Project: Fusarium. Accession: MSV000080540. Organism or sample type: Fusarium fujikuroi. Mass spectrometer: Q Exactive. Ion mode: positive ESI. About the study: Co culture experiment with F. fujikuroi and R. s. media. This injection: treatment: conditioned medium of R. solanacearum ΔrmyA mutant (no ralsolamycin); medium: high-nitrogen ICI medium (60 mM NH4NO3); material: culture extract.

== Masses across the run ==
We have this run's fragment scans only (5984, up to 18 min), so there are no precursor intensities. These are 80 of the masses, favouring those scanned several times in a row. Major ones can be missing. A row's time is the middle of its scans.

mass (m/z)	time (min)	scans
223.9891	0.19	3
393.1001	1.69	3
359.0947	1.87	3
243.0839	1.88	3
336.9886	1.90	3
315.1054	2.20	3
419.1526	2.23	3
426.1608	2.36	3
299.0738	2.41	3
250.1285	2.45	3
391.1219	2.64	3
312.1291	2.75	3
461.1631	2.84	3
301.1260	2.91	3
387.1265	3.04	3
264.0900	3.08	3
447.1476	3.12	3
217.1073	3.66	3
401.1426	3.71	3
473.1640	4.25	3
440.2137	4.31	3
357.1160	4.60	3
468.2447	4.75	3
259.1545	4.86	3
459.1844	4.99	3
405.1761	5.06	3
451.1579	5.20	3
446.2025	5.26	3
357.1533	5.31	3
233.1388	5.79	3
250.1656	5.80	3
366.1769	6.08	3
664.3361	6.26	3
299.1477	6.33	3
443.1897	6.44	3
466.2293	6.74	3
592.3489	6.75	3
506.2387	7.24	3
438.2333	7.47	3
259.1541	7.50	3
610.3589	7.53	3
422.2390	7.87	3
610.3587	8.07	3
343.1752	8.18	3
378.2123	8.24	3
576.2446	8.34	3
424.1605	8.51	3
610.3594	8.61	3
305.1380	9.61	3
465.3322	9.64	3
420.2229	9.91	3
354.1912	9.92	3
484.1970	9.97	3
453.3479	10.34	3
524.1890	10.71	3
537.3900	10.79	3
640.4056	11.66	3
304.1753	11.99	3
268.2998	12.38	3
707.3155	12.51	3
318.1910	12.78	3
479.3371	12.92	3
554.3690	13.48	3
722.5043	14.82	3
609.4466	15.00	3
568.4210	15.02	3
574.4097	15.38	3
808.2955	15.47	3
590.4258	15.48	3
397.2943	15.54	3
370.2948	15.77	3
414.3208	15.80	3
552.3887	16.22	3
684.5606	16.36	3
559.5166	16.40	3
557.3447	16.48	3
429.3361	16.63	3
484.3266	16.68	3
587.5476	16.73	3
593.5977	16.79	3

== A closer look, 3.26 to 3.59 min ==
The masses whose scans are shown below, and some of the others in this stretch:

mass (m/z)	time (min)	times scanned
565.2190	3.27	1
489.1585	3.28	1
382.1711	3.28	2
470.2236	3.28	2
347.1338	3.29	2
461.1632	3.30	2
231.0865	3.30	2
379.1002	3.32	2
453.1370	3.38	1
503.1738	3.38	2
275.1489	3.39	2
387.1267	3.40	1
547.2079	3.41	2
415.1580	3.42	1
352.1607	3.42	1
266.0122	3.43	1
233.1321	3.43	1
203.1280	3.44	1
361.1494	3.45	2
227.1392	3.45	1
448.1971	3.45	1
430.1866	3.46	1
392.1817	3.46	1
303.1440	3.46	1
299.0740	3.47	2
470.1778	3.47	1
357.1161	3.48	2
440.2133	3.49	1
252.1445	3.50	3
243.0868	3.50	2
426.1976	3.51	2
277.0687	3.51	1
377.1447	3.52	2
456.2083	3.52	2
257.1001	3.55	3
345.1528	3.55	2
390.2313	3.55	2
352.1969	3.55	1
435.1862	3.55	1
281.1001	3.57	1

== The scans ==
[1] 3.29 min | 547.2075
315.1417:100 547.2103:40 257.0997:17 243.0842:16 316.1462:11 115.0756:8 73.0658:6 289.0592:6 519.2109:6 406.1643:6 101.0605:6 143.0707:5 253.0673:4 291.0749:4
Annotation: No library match. Formula candidates: C22H35N4O10S+ 0.15. Fragments with one fitting formula: 101.0605 C5H9O2+, 73.0658 C4H9O+.

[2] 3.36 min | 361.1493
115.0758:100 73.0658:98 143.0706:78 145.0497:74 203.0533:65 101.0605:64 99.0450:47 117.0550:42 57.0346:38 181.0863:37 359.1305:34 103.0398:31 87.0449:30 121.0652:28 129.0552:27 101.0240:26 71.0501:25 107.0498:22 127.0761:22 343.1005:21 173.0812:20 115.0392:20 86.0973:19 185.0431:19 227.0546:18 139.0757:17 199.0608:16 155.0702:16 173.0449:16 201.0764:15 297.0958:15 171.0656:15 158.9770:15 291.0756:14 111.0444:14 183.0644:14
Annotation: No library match. Formula: undetermined. Neutral losses: C6H12O6 to 181.0863. Fragments with one fitting formula: 117.0550 C5H9O3+, 115.0392 C5H7O3+, 107.0498 C7H7O+, 103.0398 C4H7O3+, 101.0605 C5H9O2+, 101.0240 C4H5O3+, 99.0450 C5H7O2+, 87.0449 C4H7O2+, 86.0973 C5H12N+, 73.0658 C4H9O+, 71.0501 C4H7O+, 57.0346 C3H5O+.

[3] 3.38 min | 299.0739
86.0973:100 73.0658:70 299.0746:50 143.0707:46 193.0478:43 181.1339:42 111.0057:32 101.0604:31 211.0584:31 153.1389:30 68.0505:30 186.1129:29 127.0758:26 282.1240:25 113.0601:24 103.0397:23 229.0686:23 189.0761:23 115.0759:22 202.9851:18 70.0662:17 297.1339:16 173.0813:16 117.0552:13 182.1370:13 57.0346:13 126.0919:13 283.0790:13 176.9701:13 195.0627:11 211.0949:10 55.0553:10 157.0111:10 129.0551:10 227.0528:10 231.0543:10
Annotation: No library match. Formula: undetermined. Fragments with one fitting formula: 117.0552 C5H9O3+, 103.0397 C4H7O3+, 101.0604 C5H9O2+, 86.0973 C5H12N+, 73.0658 C4H9O+, 70.0662 C4H8N+, 68.0505 C4H6N+, 57.0346 C3H5O+, 55.0553 C4H7+.

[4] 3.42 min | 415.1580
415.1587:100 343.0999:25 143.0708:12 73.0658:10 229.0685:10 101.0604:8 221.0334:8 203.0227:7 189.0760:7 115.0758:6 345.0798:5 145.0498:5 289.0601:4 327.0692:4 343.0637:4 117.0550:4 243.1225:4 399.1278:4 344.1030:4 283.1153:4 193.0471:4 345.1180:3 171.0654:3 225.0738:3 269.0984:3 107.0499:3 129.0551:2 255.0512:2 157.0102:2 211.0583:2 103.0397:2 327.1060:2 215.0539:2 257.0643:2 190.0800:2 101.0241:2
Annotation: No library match. Formula: undetermined. Neutral losses: C5H8O4 to 283.1153. Fragments with one fitting formula: 117.0550 C5H9O3+, 107.0499 C7H7O+, 103.0397 C4H7O3+, 101.0604 C5H9O2+, 101.0241 C4H5O3+, 73.0658 C4H9O+.

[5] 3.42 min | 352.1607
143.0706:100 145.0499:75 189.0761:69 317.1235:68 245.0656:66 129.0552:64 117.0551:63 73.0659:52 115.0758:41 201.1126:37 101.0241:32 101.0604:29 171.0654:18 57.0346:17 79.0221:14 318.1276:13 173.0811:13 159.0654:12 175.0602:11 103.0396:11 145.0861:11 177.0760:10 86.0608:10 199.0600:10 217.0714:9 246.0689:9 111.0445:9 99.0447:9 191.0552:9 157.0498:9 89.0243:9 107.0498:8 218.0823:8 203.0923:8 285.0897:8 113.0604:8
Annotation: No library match. Formula: undetermined. Neutral losses: H2O + NH3 to 317.1235. Fragments with one fitting formula: 117.0551 C5H9O3+, 113.0604 C6H9O2+, 103.0396 C4H7O3+, 101.0604 C5H9O2+, 101.0241 C4H5O3+, 99.0447 C5H7O2+, 89.0243 C3H5O3+, 86.0608 C4H8NO+, 73.0659 C4H9O+, 57.0346 C3H5O+.

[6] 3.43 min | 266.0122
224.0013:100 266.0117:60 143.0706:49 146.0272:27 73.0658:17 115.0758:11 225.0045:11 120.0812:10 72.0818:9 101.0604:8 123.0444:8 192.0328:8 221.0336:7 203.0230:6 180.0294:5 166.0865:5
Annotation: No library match. Formula: undetermined.

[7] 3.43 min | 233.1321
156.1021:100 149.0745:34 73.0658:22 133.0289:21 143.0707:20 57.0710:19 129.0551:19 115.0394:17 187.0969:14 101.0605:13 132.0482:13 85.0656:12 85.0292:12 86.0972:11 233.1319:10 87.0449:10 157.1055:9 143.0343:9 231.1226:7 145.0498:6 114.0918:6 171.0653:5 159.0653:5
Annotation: Best ion formula, uncertain: C10H21N2O2S+. The call may need more than this one scan. (p = 0.71).
Assigned peaks:
57.0710 C4H9+
73.0658 C4H9O+
85.0292 C4H5O2+
85.0656 C5H9O+
86.0972 C5H12N+
87.0449 C4H7O2+
101.0605 C5H9O2+
114.0918 C6H12NO+
132.0482 C5H10NOS+
149.0745 C5H13N2OS+
156.1021 C8H14NO2+
233.1319 precursor

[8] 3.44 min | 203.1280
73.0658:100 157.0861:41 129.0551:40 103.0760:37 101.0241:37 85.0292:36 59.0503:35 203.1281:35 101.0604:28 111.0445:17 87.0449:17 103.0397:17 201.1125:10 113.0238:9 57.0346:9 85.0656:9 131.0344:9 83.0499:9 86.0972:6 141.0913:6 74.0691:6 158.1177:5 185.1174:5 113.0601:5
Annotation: Best ion formula, uncertain: C10H19O4+. The call may need more than this one scan. (p = 0.65).
Structure candidates for C10H18O4 [M+H]+, most likely first:
1,4-Butanediol diglycidyl ether, C(CCOCC1CO1)COCC1CO1: 0.11
other: 0.89
Assigned peaks:
57.0346 C3H5O+
59.0503 C3H7O+
73.0658 C4H9O+
83.0499 C5H7O+
85.0292 C4H5O2+
85.0656 C5H9O+
87.0449 C4H7O2+
101.0241 C4H5O3+
101.0604 C5H9O2+
103.0397 C4H7O3+
103.0760 C5H11O2+
111.0445 C6H7O2+
113.0601 C6H9O2+
129.0551 C6H9O3+
131.0344 C5H7O4+
141.0913 C8H13O2+
157.0861 C8H13O3+
185.1174 C10H17O3+
203.1281 precursor

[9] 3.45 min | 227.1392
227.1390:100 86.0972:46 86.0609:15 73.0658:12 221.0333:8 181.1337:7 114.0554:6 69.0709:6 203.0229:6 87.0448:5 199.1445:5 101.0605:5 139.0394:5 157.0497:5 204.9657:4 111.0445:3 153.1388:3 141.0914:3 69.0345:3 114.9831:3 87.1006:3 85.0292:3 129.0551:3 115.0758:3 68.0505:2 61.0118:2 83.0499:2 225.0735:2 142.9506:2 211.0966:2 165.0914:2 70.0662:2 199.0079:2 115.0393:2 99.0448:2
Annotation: C11H19N2O3+; most likely C11H18N2O3 as [M+H]+. No structure assigned. (p = 0.94). Class: Carboxylic acids and derivatives.
Structure candidates for C11H18N2O3 [M+H]+, most likely first:
CCC(C)C1NC(=O)C2C(O)CCN2C1=O: 0.06
CC(C)CC1NC(=O)C2C(O)CCN2C1=O: 0.04
other: 0.90
Assigned peaks:
68.0505 C4H6N+
69.0345 C4H5O+
69.0709 C5H9+
70.0662 C4H8N+
73.0658 C4H9O+
83.0499 C5H7O+
85.0292 C4H5O2+
86.0609 C4H8NO+
86.0972 C5H12N+
87.0448 C4H7O2+
99.0448 C5H7O2+
101.0605 C5H9O2+
111.0445 C6H7O2+
114.0554 C5H8NO2+
115.0393 C5H7O3+
115.0758 C6H11O2+
129.0551 C6H9O3+
139.0394 C7H7O3+
141.0914 C8H13O2+
153.1388 C9H17N2+
165.0914 C10H13O2+
181.1337 C10H17N2O+
199.1445 C10H19N2O2+
227.1390 precursor

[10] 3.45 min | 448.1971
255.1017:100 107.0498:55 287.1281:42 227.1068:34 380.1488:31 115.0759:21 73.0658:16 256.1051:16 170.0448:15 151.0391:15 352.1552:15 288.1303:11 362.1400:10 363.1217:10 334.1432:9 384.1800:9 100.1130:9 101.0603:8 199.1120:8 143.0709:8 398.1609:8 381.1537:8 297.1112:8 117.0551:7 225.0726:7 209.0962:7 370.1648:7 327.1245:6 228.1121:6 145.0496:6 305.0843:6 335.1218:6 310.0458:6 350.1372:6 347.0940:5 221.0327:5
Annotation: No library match. Formula candidates: C23H30NO8+ 0.61. If C23H30NO8+: assigned product ions: 398.1609 C22H24NO6+, 370.1648 C21H24NO5+, 362.1400 C22H20NO4+, 352.1552 C21H22NO4+, 334.1432 C21H20NO3+, 327.1245 C19H19O5+, 287.1281 C17H19O4+, 255.1017 C16H15O3+, 227.1068 C15H15O2+, 209.0962 C15H13O+, 199.1120 C14H15O+, 170.0448 C7H8NO4+, 151.0391 C8H7O3+, 145.0496 C6H9O4+, 117.0551 C5H9O3+, 115.0759 C6H11O2+, 107.0498 C7H7O+, 101.0603 C5H9O2+, 73.0658 C4H9O+.

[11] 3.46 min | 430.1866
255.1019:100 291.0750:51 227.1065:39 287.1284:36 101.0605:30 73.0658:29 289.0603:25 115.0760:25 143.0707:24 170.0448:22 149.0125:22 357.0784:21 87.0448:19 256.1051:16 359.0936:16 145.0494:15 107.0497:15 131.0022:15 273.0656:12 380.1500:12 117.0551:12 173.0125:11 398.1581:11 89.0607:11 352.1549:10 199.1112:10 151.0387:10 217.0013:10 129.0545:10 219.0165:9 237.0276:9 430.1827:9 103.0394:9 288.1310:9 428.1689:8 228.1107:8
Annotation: C23H28NO7+; most likely C23H27NO7 as [M+H]+. No structure assigned. This scan alone may not settle the call. (p = 0.76).
Assigned peaks:
73.0658 C4H9O+
87.0448 C4H7O2+
89.0607 C4H9O2+
101.0605 C5H9O2+
103.0394 C4H7O3+
107.0497 C7H7O+
115.0760 C6H11O2+
117.0551 C5H9O3+
129.0545 C6H9O3+
145.0494 C6H9O4+
151.0387 C8H7O3+
170.0448 C7H8NO4+
227.1065 C15H15O2+
255.1019 C16H15O3+
273.0656 C14H11NO5+•
287.1284 C17H19O4+
289.0603 C14H11NO6+•
291.0750 C14H13NO6+•
352.1549 C21H22NO4+
380.1500 C22H22NO5+
430.1827 precursor

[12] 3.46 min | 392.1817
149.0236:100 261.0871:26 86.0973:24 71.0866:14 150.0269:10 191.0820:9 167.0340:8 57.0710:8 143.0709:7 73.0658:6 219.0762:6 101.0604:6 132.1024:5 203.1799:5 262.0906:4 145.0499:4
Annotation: C19H26N3O6+; most likely C19H25N3O6 as [M+H]+. No structure assigned. (p = 0.85).
Assigned peaks:
57.0710 C4H9+
71.0866 C5H11+
73.0658 C4H9O+
86.0973 C5H12N+
101.0604 C5H9O2+
132.1024 C6H14NO2+
145.0499 C6H9O4+
149.0236 C8H5O3+
167.0340 C8H7O4+
191.0820 C10H11N2O2+
203.1799 C15H23+
219.0762 C11H11N2O3+
261.0871 C13H13N2O4+

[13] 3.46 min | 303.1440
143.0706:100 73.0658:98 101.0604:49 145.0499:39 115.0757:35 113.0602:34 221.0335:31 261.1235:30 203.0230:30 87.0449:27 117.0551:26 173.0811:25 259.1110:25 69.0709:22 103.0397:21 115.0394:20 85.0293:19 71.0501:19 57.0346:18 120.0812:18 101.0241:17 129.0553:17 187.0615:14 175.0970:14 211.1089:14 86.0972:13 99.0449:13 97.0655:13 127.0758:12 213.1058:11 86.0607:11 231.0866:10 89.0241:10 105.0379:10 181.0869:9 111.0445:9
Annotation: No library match. Formula: undetermined. Fragments with one fitting formula: 120.0812 C8H10N+, 117.0551 C5H9O3+, 115.0394 C5H7O3+, 103.0397 C4H7O3+, 101.0604 C5H9O2+, 101.0241 C4H5O3+, 99.0449 C5H7O2+, 97.0655 C6H9O+, 89.0241 C3H5O3+, 87.0449 C4H7O2+, 86.0972 C5H12N+, 86.0607 C4H8NO+, 85.0293 C4H5O2+, 73.0658 C4H9O+, 71.0501 C4H7O+, 69.0709 C5H9+, 57.0346 C3H5O+.

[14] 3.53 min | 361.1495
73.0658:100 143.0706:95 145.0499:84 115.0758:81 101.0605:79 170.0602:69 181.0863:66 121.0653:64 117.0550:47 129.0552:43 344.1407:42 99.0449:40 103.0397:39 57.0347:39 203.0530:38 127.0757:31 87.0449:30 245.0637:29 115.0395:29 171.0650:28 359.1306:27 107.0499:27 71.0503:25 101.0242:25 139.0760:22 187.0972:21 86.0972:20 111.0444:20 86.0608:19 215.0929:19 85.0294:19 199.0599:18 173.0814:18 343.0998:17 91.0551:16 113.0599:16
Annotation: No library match. Formula: undetermined. Neutral losses: C6H10O4 to 215.0929, C6H12O6 to 181.0863. Fragments with one fitting formula: 117.0550 C5H9O3+, 115.0395 C5H7O3+, 107.0499 C7H7O+, 103.0397 C4H7O3+, 101.0605 C5H9O2+, 101.0242 C4H5O3+, 99.0449 C5H7O2+, 91.0551 C7H7+, 87.0449 C4H7O2+, 86.0972 C5H12N+, 86.0608 C4H8NO+, 85.0294 C4H5O2+, 73.0658 C4H9O+, 71.0503 C4H7O+, 57.0347 C3H5O+.

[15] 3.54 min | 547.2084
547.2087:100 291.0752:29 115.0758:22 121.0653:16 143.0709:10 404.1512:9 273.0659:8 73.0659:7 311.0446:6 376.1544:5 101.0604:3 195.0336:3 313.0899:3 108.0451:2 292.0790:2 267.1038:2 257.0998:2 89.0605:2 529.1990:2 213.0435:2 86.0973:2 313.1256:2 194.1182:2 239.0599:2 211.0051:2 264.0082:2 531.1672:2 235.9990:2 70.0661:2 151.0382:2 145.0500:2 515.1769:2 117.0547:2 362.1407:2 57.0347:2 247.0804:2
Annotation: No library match. Formula: undetermined. Fragments with one fitting formula: 117.0547 C5H9O3+, 108.0451 C6H6NO+, 101.0604 C5H9O2+, 89.0605 C4H9O2+, 86.0973 C5H12N+, 73.0659 C4H9O+, 70.0661 C4H8N+, 57.0347 C3H5O+.

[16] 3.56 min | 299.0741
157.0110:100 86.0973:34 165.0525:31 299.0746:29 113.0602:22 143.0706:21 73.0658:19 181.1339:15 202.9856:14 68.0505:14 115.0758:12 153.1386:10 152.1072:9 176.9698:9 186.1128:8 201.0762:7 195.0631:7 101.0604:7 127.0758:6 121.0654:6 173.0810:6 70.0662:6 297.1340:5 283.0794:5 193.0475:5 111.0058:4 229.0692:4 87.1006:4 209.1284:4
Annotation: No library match. Formula: undetermined. Fragments with one fitting formula: 101.0604 C5H9O2+, 86.0973 C5H12N+, 73.0658 C4H9O+, 70.0662 C4H8N+, 68.0505 C4H6N+.

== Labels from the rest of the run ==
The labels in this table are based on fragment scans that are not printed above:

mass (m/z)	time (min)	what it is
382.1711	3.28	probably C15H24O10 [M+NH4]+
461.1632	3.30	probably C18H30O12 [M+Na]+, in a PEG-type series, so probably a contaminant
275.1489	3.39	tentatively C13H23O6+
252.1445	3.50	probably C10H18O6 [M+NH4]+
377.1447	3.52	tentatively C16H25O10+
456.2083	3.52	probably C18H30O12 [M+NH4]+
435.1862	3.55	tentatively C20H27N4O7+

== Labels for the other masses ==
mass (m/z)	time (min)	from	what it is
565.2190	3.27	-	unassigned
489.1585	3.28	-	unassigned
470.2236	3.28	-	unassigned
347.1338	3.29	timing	probably [M+H-H2O]+ of the molecule that gives 382.1711 (C15H24O10)
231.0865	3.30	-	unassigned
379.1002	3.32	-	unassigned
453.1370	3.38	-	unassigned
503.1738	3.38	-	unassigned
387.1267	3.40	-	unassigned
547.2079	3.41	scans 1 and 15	unassigned
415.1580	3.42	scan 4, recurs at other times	unassigned (perhaps background, or a peak's tail)
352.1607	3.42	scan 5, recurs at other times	unassigned (perhaps background, or a peak's tail)
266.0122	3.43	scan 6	unassigned
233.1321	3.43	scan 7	tentatively C10H21N2O2S+
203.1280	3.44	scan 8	tentatively C10H19O4+
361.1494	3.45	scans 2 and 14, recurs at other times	unassigned (perhaps background, or a peak's tail)
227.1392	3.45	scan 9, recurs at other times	probably C11H18N2O3 [M+H]+ (perhaps background, or a peak's tail)
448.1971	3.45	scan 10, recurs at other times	unassigned (perhaps background, or a peak's tail)
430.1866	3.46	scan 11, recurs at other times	probably C23H27NO7 [M+H]+ (perhaps background, or a peak's tail)
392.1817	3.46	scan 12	probably C19H25N3O6 [M+H]+
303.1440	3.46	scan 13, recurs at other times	unassigned (perhaps background, or a peak's tail)
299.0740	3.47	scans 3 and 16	unassigned
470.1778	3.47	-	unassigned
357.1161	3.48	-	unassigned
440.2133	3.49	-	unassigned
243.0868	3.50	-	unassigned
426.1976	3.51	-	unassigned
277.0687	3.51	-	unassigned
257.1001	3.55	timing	probably [M+Na]+ of the molecule that gives 252.1445 (C10H18O6)
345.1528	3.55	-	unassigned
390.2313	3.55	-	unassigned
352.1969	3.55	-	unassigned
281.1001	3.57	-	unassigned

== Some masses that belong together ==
- At 3.28 min, 2 masses probably come from one molecule, C15H24O10: 382.1711 [M+NH4]+ and 347.1338 [M+H-H2O]+.
- At 3.50 min, 2 masses probably come from one molecule, C10H18O6: 252.1445 [M+NH4]+ and 257.1001 [M+Na]+.